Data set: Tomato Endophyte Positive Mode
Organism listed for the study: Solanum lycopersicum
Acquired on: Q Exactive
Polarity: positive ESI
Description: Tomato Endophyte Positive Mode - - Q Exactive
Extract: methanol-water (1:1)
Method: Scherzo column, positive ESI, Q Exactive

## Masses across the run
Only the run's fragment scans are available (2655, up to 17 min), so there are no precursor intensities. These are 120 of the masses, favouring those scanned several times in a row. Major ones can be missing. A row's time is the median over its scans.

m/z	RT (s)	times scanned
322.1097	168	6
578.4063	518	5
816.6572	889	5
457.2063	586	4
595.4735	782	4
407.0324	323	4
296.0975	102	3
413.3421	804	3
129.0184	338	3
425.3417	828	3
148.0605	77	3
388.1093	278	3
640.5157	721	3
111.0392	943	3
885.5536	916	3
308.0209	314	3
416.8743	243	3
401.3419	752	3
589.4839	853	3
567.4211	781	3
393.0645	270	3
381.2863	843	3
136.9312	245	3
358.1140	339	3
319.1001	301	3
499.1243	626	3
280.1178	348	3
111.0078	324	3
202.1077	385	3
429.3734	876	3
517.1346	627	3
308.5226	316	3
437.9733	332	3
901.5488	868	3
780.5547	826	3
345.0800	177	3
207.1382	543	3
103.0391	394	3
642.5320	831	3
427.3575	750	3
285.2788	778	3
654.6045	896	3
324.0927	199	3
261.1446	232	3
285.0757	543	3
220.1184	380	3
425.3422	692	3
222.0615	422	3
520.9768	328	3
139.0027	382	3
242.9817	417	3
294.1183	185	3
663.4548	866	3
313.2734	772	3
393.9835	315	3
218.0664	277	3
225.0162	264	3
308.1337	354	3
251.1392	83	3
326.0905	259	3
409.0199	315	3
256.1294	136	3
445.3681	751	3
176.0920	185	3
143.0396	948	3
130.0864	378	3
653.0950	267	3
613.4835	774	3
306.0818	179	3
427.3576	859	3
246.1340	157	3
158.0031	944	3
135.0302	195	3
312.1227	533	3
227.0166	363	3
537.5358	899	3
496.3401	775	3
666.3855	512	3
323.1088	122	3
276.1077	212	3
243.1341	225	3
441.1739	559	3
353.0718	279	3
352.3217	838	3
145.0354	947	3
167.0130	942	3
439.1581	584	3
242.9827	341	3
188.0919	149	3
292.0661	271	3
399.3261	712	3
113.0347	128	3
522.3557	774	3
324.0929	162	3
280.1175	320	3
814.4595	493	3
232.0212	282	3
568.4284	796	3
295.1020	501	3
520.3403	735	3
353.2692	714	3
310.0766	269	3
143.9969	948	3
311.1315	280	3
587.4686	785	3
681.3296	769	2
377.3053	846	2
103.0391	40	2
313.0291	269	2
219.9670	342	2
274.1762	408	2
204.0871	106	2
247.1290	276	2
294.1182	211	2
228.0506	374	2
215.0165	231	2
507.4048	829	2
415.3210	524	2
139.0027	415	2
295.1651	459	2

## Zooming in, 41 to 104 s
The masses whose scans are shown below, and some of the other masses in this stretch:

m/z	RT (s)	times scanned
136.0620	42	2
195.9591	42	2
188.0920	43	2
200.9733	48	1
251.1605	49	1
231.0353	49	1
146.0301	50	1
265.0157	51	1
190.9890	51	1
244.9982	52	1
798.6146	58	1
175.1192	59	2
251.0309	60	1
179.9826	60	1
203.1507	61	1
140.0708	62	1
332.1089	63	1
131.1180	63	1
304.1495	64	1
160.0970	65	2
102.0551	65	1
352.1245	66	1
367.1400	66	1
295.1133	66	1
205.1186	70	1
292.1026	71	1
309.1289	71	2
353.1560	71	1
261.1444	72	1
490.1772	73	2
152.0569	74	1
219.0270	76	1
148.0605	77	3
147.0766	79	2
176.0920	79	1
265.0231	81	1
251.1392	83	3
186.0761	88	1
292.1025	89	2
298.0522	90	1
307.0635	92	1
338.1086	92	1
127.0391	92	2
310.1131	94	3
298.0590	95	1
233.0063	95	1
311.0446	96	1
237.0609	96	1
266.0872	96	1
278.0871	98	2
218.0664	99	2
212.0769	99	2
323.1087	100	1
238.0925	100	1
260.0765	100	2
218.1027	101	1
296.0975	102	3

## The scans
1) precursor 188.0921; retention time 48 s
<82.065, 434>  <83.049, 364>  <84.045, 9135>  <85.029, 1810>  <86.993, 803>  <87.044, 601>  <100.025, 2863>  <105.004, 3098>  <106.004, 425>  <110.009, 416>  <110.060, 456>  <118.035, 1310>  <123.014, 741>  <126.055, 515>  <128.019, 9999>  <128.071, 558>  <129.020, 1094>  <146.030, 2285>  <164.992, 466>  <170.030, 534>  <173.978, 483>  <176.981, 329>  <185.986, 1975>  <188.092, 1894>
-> Best ion formula, uncertain: C8H14NO4+. Some main peaks are unassigned, so the spectrum may be mixed.

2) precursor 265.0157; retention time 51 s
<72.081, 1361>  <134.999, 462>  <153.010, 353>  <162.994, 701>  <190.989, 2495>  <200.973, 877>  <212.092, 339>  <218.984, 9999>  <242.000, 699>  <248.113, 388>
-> Likely metal adduct ion. (p = 0.66)

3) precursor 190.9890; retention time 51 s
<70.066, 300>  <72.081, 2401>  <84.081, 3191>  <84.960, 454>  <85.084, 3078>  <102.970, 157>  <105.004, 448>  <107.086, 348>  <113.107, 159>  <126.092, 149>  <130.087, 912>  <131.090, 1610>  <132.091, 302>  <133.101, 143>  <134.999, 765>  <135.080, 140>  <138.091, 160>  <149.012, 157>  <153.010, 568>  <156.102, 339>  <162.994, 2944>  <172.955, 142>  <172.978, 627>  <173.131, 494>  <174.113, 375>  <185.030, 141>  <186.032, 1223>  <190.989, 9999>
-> Precursor loses H2O to 172.978, CO to 162.994.

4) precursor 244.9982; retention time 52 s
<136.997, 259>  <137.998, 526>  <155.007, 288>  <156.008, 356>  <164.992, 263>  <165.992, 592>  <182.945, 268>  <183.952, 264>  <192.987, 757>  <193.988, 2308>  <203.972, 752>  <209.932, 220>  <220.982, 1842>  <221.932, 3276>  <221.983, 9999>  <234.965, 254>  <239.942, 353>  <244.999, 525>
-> Likely inorganic or metal-containing ion. (p = 0.80)

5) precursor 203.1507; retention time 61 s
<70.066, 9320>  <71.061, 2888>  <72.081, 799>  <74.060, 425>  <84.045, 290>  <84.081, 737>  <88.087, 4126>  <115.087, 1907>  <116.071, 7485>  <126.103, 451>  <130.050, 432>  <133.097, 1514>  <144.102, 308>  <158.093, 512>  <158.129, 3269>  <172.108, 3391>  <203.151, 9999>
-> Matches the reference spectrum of Symmetric dimethylarginine. Formula C8H18N4O2, ion [M+H]+, structure N(CCCC(N)C(=O)O)C(=NC)NC. The spectrum does not separate it from N,N-dimethylarginine (CN(C)C(=N)NCCCC(N)C(=O)O).
Peak assignments: 203.151: C8H19N4O2+ (precursor); 172.108: C7H14N3O2+; 158.129: C7H16N3O+; 133.097: C5H13N2O2+; 126.103: C6H12N3+; 116.071: C5H10NO2+; 115.087: C5H11N2O+; 88.087: C3H10N3+; 72.081: C4H10N+; 71.061: C3H7N2+; 70.066: C4H8N+

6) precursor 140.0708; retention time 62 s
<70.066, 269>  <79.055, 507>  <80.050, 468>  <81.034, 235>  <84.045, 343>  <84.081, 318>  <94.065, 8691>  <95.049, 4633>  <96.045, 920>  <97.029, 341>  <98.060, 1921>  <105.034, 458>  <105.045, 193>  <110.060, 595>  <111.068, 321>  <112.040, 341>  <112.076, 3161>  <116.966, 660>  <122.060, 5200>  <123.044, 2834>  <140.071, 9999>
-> The ion is C7H10NO2+. (p = 1.00).
Peak assignments: 140.071: C7H10NO2+ (precursor); 123.044: C7H7O2+; 122.060: C7H8NO+; 112.076: C6H10NO+; 110.060: C6H8NO+; 105.034: C7H5O+; 98.060: C5H8NO+; 96.045: C5H6NO+; 95.049: C6H7O+; 94.065: C6H8N+; 80.050: C5H6N+; 79.055: C6H7+

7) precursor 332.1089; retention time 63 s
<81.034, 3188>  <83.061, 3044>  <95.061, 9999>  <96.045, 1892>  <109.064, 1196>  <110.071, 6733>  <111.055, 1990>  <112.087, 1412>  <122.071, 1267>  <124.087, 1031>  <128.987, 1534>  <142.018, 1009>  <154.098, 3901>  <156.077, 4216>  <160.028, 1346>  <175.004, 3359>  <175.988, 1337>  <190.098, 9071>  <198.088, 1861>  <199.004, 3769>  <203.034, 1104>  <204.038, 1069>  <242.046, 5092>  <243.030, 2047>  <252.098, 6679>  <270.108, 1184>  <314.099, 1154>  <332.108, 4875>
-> Best ion formula, uncertain: C12H18N3O8+. (p = 0.82).
Peak assignments: 332.108: C12H18N3O8+ (precursor); 314.099: C12H16N3O7+; 270.108: C11H16N3O5+; 252.098: C11H14N3O4+; 204.038: C6H8N2O6+•; 203.034: C11H7O4+; 198.088: C8H12N3O3+; 190.098: C10H12N3O+; 156.077: C6H10N3O2+; 154.098: C7H12N3O+; 124.087: C6H10N3+; 122.071: C6H8N3+; 112.087: C5H10N3+; 111.055: C5H7N2O+; 110.071: C5H8N3+; 109.064: C5H7N3+•; 96.045: C5H6NO+; 95.061: C5H7N2+; 83.061: C4H7N2+; 81.034: C5H5O+

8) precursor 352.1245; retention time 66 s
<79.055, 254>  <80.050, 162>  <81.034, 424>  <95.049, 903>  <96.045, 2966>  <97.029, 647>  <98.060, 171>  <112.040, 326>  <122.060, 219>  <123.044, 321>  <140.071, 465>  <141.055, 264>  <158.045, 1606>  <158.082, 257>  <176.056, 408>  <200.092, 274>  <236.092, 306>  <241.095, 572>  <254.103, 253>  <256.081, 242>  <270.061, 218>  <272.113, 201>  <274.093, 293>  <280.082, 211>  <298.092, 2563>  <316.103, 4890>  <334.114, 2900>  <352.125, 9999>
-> The ion is C13H22NO10+. (p = 0.97).
Peak assignments: 352.125: C13H22NO10+ (precursor); 334.114: C13H20NO9+; 316.103: C13H18NO8+; 298.092: C13H16NO7+; 280.082: C13H14NO6+; 274.093: C11H16NO7+; 272.113: C12H18NO6+; 270.061: C11H12NO7+; 256.081: C11H14NO6+; 254.103: C12H16NO5+; 241.095: C11H15NO5+•; 236.092: C12H14NO4+; 200.092: C9H14NO4+; 176.056: C6H10NO5+; 158.082: C7H12NO3+; 158.045: C6H8NO4+; 141.055: C7H9O3+; 140.071: C7H10NO2+; 123.044: C7H7O2+; 122.060: C7H8NO+; 112.040: C5H6NO2+; 97.029: C5H5O2+; 96.045: C5H6NO+; 95.049: C6H7O+; 81.034: C5H5O+; 79.055: C6H7+

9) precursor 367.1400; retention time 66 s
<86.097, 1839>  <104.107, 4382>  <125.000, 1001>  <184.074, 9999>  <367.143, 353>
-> The ion is C10H29N2O8P2+. This ion alone may not settle the call. (p = 0.94).
Peak assignments: 367.143: C10H29N2O8P2+ (precursor); 184.074: C5H15NO4P+; 125.000: C2H6O4P+; 104.107: C5H14NO+; 86.097: C5H12N+

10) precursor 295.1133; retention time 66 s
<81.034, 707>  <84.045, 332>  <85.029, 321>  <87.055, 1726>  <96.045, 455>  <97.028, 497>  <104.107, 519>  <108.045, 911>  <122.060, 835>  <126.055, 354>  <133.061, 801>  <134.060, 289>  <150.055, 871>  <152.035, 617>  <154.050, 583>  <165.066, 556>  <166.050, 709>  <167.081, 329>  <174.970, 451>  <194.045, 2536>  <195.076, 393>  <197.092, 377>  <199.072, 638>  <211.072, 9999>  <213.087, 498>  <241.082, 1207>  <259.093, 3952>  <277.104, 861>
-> Ion C10H19N2O8+, likely [M+H]+ of C10H18N2O8; structure open. (p = 0.96).
Ranked candidates for C10H18N2O8 [M+H]+: 13% NC(=O)CC(NC(C=O)C(O)C(O)C(O)CO)C(=O)O (in silico); 6% Fructose-asparagine, NC(=O)CC(NCC(=O)C(O)C(O)C(O)CO)C(=O)O; 5% NC(=O)CC(N)C(=O)OC(C=O)C(O)C(O)C(O)CO; 76% other
Peak assignments: 277.104: C10H17N2O7+; 259.093: C10H15N2O6+; 241.082: C10H13N2O5+; 213.087: C9H13N2O4+; 211.072: C9H11N2O4+; 199.072: C8H11N2O4+; 194.045: C9H8NO4+; 166.050: C8H8NO3+; 165.066: C8H9N2O2+; 154.050: C7H8NO3+; 152.035: C7H6NO3+; 150.055: C8H8NO2+; 133.061: C4H9N2O3+; 122.060: C7H8NO+; 108.045: C6H6NO+; 104.107: C5H14NO+; 97.028: C5H5O2+; 96.045: C5H6NO+; 87.055: C3H7N2O+; 81.034: C5H5O+

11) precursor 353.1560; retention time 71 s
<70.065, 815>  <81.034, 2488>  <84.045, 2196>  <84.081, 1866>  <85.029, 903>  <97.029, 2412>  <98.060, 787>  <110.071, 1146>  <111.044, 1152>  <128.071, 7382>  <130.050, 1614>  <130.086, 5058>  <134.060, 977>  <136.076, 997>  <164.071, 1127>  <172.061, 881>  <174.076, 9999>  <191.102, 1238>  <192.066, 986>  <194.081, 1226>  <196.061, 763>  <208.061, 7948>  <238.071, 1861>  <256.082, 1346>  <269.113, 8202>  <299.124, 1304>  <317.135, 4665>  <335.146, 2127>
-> Ion C13H25N2O9+, likely [M+H]+ of C13H24N2O9; structure open. (p = 0.98). Class: Carboxylic acids and derivatives.
Peak assignments: 335.146: C13H23N2O8+; 317.135: C13H21N2O7+; 299.124: C13H19N2O6+; 269.113: C12H17N2O5+; 256.082: C11H14NO6+; 238.071: C11H12NO5+; 208.061: C10H10NO4+; 194.081: C10H12NO3+; 192.066: C10H10NO3+; 191.102: C7H15N2O4+; 174.076: C7H12NO4+; 172.061: C7H10NO4+; 164.071: C9H10NO2+; 136.076: C8H10NO+; 134.060: C8H8NO+; 130.086: C6H12NO2+; 130.050: C5H8NO3+; 128.071: C6H10NO2+; 111.044: C6H7O2+; 98.060: C5H8NO+; 97.029: C5H5O2+; 85.029: C4H5O2+; 84.081: C5H10N+; 84.045: C4H6NO+; 81.034: C5H5O+; 70.065: C4H8N+

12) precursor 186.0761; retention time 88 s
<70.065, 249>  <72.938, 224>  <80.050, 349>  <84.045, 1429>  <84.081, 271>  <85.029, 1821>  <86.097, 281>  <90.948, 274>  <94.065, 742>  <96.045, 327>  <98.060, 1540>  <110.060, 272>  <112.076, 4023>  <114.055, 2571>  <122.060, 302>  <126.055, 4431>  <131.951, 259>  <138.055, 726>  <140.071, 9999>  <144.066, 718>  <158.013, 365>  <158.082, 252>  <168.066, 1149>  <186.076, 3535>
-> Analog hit: Monomethyl glutaric acid | COC(=O)CCCC(=O)O | [M+H-H2O]+ | delta +57.0215 | +C2H3NO. Ion formula C8H12NO4+. The link is tentative.
Peak assignments: 186.076: C8H12NO4+ (precursor); 168.066: C8H10NO3+; 140.071: C7H10NO2+; 138.055: C7H8NO2+; 126.055: C6H8NO2+; 122.060: C7H8NO+; 114.055: C5H8NO2+; 112.076: C6H10NO+; 110.060: C6H8NO+; 85.029: C4H5O2+

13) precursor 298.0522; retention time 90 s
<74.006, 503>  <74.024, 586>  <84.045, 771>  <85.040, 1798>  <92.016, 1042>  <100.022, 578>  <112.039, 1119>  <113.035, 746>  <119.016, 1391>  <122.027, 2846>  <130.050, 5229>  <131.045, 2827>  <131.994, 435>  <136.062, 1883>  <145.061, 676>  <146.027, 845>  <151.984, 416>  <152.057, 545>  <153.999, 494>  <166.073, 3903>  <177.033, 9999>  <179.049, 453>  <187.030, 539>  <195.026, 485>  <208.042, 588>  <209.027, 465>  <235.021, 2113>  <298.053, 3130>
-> Likely Cystinylglycine, NC(CSSCC(N)C(=O)NCC(=O)O)C(=O)O or a close isomer (C8H15N3O5S2, [M+H]+). (p = 0.80). Class: Carboxylic acids and derivatives.
Peak assignments: 298.053: C8H16N3O5S2+ (precursor); 235.021: C7H11N2O3S2+; 195.026: C5H11N2O2S2+; 179.049: C5H11N2O3S+; 177.033: C5H9N2O3S+; 166.073: C6H16NS2+; 153.999: C3H8NO2S2+; 152.057: C5H14NS2+; 151.984: C3H6NO2S2+; 146.027: C5H8NO2S+; 145.061: C5H9N2O3+; 131.994: C4H6NS2+; 131.045: C4H7N2O3+; 130.050: C5H8NO3+; 122.027: C3H8NO2S+; 119.016: C4H7O2S+; 113.035: C4H5N2O2+; 112.039: C5H6NO2+; 100.022: C4H6NS+; 92.016: C2H6NOS+; 85.040: C3H5N2O+; 84.045: C4H6NO+; 74.024: C2H4NO2+; 74.006: C2H4NS+

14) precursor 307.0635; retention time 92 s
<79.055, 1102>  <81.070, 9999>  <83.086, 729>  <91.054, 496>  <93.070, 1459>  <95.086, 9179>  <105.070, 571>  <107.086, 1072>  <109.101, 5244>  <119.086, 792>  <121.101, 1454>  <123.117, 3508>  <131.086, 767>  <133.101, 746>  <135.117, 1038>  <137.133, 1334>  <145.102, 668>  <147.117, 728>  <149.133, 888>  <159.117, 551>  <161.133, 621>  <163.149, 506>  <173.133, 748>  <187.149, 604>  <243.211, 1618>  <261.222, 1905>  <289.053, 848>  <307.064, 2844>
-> Formula candidates: C15H15O5S+, score 0.47. Small ions: 145.102 C11H13+, 133.101 C10H13+, 131.086 C10H11+, 121.101 C9H13+, 119.086 C9H11+, 107.086 C8H11+, 105.070 C8H9+, 95.086 C7H11+, 93.070 C7H9+, 83.086 C6H11+, 81.070 C6H9+, 79.055 C6H7+.

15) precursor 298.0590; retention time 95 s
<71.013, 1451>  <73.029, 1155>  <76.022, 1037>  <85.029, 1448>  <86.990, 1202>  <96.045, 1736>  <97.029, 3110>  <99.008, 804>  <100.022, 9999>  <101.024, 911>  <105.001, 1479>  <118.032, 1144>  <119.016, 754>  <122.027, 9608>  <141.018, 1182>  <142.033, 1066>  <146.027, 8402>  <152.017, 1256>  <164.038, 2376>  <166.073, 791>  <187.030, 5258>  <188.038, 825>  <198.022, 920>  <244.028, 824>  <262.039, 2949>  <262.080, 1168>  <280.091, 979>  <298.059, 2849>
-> Best ion formula, uncertain: C9H16NO8S+. (p = 0.52).
Ranked candidates for C9H15NO8S [M+H]+: 8% O=C(O)C(CS)NC1OC(C(=O)O)C(O)C(O)C1O (in silico); 3% O=C(O)C(CS)NC(=O)C1OC(O)C(O)C(O)C1O (in silico); 89% other
Peak assignments: 298.059: C9H16NO8S+ (precursor); 262.039: C9H12NO6S+; 244.028: C9H10NO5S+; 198.022: C8H8NO3S+; 188.038: C7H10NO3S+; 187.030: C7H9NO3S+•; 164.038: C5H10NO3S+; 152.017: C7H6NOS+; 146.027: C5H8NO2S+; 142.033: C6H8NOS+; 141.018: C6H5O4+; 122.027: C3H8NO2S+; 119.016: C4H7O2S+; 118.032: C4H8NOS+; 105.001: C3H5O2S+; 100.022: C4H6NS+; 99.008: C4H3O3+; 97.029: C5H5O2+; 96.045: C5H6NO+; 86.990: C3H3OS+; 85.029: C4H5O2+; 76.022: C2H6NS+; 73.029: C3H5O2+; 71.013: C3H3O2+

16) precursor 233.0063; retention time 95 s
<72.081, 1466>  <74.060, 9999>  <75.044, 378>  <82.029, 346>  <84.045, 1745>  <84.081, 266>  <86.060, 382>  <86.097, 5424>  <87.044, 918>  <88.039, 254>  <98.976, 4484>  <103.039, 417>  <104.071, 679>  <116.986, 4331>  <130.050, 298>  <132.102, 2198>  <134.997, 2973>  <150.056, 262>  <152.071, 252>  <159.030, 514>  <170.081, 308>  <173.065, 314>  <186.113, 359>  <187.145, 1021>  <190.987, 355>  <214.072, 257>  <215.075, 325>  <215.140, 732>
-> Small ions: 84.045 C4H6NO+. Commonly read as 84.045 (glutamate or glutamine fragment), though other structures fit.

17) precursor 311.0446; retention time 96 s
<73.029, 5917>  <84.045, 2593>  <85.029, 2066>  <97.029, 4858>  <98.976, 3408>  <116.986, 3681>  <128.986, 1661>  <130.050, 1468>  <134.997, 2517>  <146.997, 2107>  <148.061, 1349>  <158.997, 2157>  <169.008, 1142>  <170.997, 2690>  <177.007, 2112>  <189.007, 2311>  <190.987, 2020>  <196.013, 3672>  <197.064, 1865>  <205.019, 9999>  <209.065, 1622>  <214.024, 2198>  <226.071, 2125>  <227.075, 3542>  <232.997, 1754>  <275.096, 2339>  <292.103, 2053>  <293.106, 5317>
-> Probably not a sample metabolite as such: calcium adduct ion, CaC13H14NO4Na+. (p = 0.55)

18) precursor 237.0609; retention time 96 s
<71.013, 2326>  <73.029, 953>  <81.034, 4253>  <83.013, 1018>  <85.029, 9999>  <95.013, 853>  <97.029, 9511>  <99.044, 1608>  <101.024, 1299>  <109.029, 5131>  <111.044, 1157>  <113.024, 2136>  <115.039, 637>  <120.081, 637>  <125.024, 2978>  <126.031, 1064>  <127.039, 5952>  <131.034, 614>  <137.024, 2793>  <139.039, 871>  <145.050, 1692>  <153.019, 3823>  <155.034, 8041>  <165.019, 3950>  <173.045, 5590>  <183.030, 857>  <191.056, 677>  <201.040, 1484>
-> The ion is C8H13O8+. (p = 1.00).
Peak assignments: 201.040: C8H9O6+; 191.056: C7H11O6+; 173.045: C7H9O5+; 165.019: C8H5O4+; 155.034: C7H7O4+; 153.019: C7H5O4+; 145.050: C6H9O4+; 139.039: C7H7O3+; 137.024: C7H5O3+; 131.034: C5H7O4+; 127.039: C6H7O3+; 126.031: C6H6O3+•; 125.024: C6H5O3+; 115.039: C5H7O3+; 113.024: C5H5O3+; 111.044: C6H7O2+; 109.029: C6H5O2+; 101.024: C4H5O3+; 99.044: C5H7O2+; 97.029: C5H5O2+; 95.013: C5H3O2+; 85.029: C4H5O2+; 83.013: C4H3O2+; 81.034: C5H5O+; 73.029: C3H5O2+; 71.013: C3H3O2+

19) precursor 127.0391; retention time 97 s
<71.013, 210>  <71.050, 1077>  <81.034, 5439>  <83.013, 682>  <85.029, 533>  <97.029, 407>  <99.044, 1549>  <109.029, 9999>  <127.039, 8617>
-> Level 3: related to the [M+H]+ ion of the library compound, Cc1cc(O)c(C)o1, with +O -H2 (+13.9793 Da). So [M+H]+ of C6H6O3. Probably CH2 oxidized to a carbonyl; the site is not known. Treat the relationship as a lead only.
Peak assignments: 127.039: C6H7O3+ (precursor); 109.029: C6H5O2+; 99.044: C5H7O2+; 85.029: C4H5O2+; 83.013: C4H3O2+; 81.034: C5H5O+; 71.050: C4H7O+; 71.013: C3H3O2+

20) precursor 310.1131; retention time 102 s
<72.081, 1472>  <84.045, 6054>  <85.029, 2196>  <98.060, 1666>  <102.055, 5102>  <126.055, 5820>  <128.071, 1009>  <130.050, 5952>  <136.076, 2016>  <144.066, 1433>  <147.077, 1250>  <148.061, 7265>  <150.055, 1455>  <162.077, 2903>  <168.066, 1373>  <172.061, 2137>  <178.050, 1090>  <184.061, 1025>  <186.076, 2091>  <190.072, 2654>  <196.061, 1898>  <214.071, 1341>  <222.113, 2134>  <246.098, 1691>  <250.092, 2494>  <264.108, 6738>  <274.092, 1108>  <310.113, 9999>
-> Ion C11H20NO9+, likely [M+H]+ of C11H19NO9; structure open. (p = 0.77). Class: Carboxylic acids and derivatives.
Ranked candidates for C11H19NO9 [M+H]+: 11% O=CC(NC(CCC(=O)O)C(=O)O)C(O)C(O)C(O)CO; 89% other
Peak assignments: 310.113: C11H20NO9+ (precursor); 274.092: C11H16NO7+; 264.108: C10H18NO7+; 250.092: C9H16NO7+; 246.098: C10H16NO6+; 214.071: C9H12NO5+; 196.061: C9H10NO4+; 190.072: C7H12NO5+; 186.076: C8H12NO4+; 184.061: C8H10NO4+; 178.050: C9H8NO3+; 172.061: C7H10NO4+; 168.066: C8H10NO3+; 162.077: C6H12NO4+; 150.055: C8H8NO2+; 148.061: C5H10NO4+; 144.066: C6H10NO3+; 136.076: C8H10NO+; 130.050: C5H8NO3+; 128.071: C6H10NO2+; 126.055: C6H8NO2+; 102.055: C4H8NO2+; 98.060: C5H8NO+; 85.029: C4H5O2+; 84.045: C4H6NO+; 72.081: C4H10N+

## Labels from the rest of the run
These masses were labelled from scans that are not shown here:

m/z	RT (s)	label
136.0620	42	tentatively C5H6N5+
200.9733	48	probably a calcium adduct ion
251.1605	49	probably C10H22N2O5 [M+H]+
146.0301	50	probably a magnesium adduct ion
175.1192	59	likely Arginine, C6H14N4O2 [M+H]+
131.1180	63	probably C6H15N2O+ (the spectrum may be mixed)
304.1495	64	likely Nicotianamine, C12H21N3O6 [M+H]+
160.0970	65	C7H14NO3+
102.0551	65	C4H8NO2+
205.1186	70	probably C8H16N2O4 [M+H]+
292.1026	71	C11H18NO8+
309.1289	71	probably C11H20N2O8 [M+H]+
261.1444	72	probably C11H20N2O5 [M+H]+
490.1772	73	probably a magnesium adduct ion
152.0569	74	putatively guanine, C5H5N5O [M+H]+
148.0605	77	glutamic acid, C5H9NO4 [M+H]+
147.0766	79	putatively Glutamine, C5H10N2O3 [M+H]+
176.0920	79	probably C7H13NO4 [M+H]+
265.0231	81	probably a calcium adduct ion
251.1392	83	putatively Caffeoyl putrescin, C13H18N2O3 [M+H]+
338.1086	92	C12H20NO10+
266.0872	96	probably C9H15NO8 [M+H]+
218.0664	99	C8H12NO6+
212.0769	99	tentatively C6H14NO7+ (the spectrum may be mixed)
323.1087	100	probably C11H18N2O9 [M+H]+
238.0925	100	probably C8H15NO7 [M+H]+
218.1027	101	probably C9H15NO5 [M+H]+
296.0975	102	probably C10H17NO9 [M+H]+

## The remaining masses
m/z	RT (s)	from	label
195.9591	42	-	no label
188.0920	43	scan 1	tentatively C8H14NO4+ (the spectrum may be mixed)
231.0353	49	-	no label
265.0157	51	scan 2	probably a metal adduct ion
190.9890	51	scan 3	no label
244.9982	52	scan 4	probably an inorganic or metal-containing ion
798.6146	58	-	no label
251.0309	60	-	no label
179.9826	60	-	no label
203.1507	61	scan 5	putatively Symmetric dimethylarginine or an isomer, C8H18N4O2 [M+H]+
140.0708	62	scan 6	C7H10NO2+
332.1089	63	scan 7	tentatively C12H18N3O8+
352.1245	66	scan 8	C13H22NO10+
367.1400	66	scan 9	probably C10H29N2O8P2+
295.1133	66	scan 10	probably C10H18N2O8 [M+H]+
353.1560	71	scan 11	probably C13H24N2O9 [M+H]+
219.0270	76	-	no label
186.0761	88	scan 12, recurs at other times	C8H12NO4+ (perhaps background, or a peak's tail)
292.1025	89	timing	probably [M+H-H2O]+ of the molecule that gives 310.1131 (C11H19NO9)
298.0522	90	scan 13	likely Cystinylglycine or an isomer, C8H15N3O5S2 [M+H]+
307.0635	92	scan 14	no label
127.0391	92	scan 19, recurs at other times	probably C6H6O3 [M+H]+ (perhaps background, or a peak's tail)
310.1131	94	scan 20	probably C11H19NO9 [M+H]+
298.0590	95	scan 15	tentatively C9H16NO8S+
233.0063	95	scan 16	no label
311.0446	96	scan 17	probably a calcium adduct ion
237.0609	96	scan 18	C8H13O8+
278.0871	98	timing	probably [M+H-H2O]+ of the molecule that gives 296.0975 (C10H17NO9)
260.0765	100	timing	probably [M+H-2H2O]+ of the molecule that gives 296.0975 (C10H17NO9)

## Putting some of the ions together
- At 94 s, 2 masses probably come from one molecule, C11H19NO9: 310.1131 [M+H]+ and 292.1025 [M+H-H2O]+.
- At 102 s, 3 masses probably come from one molecule, C10H17NO9: 296.0975 [M+H]+, 278.0871 [M+H-H2O]+ and 260.0765 [M+H-2H2O]+.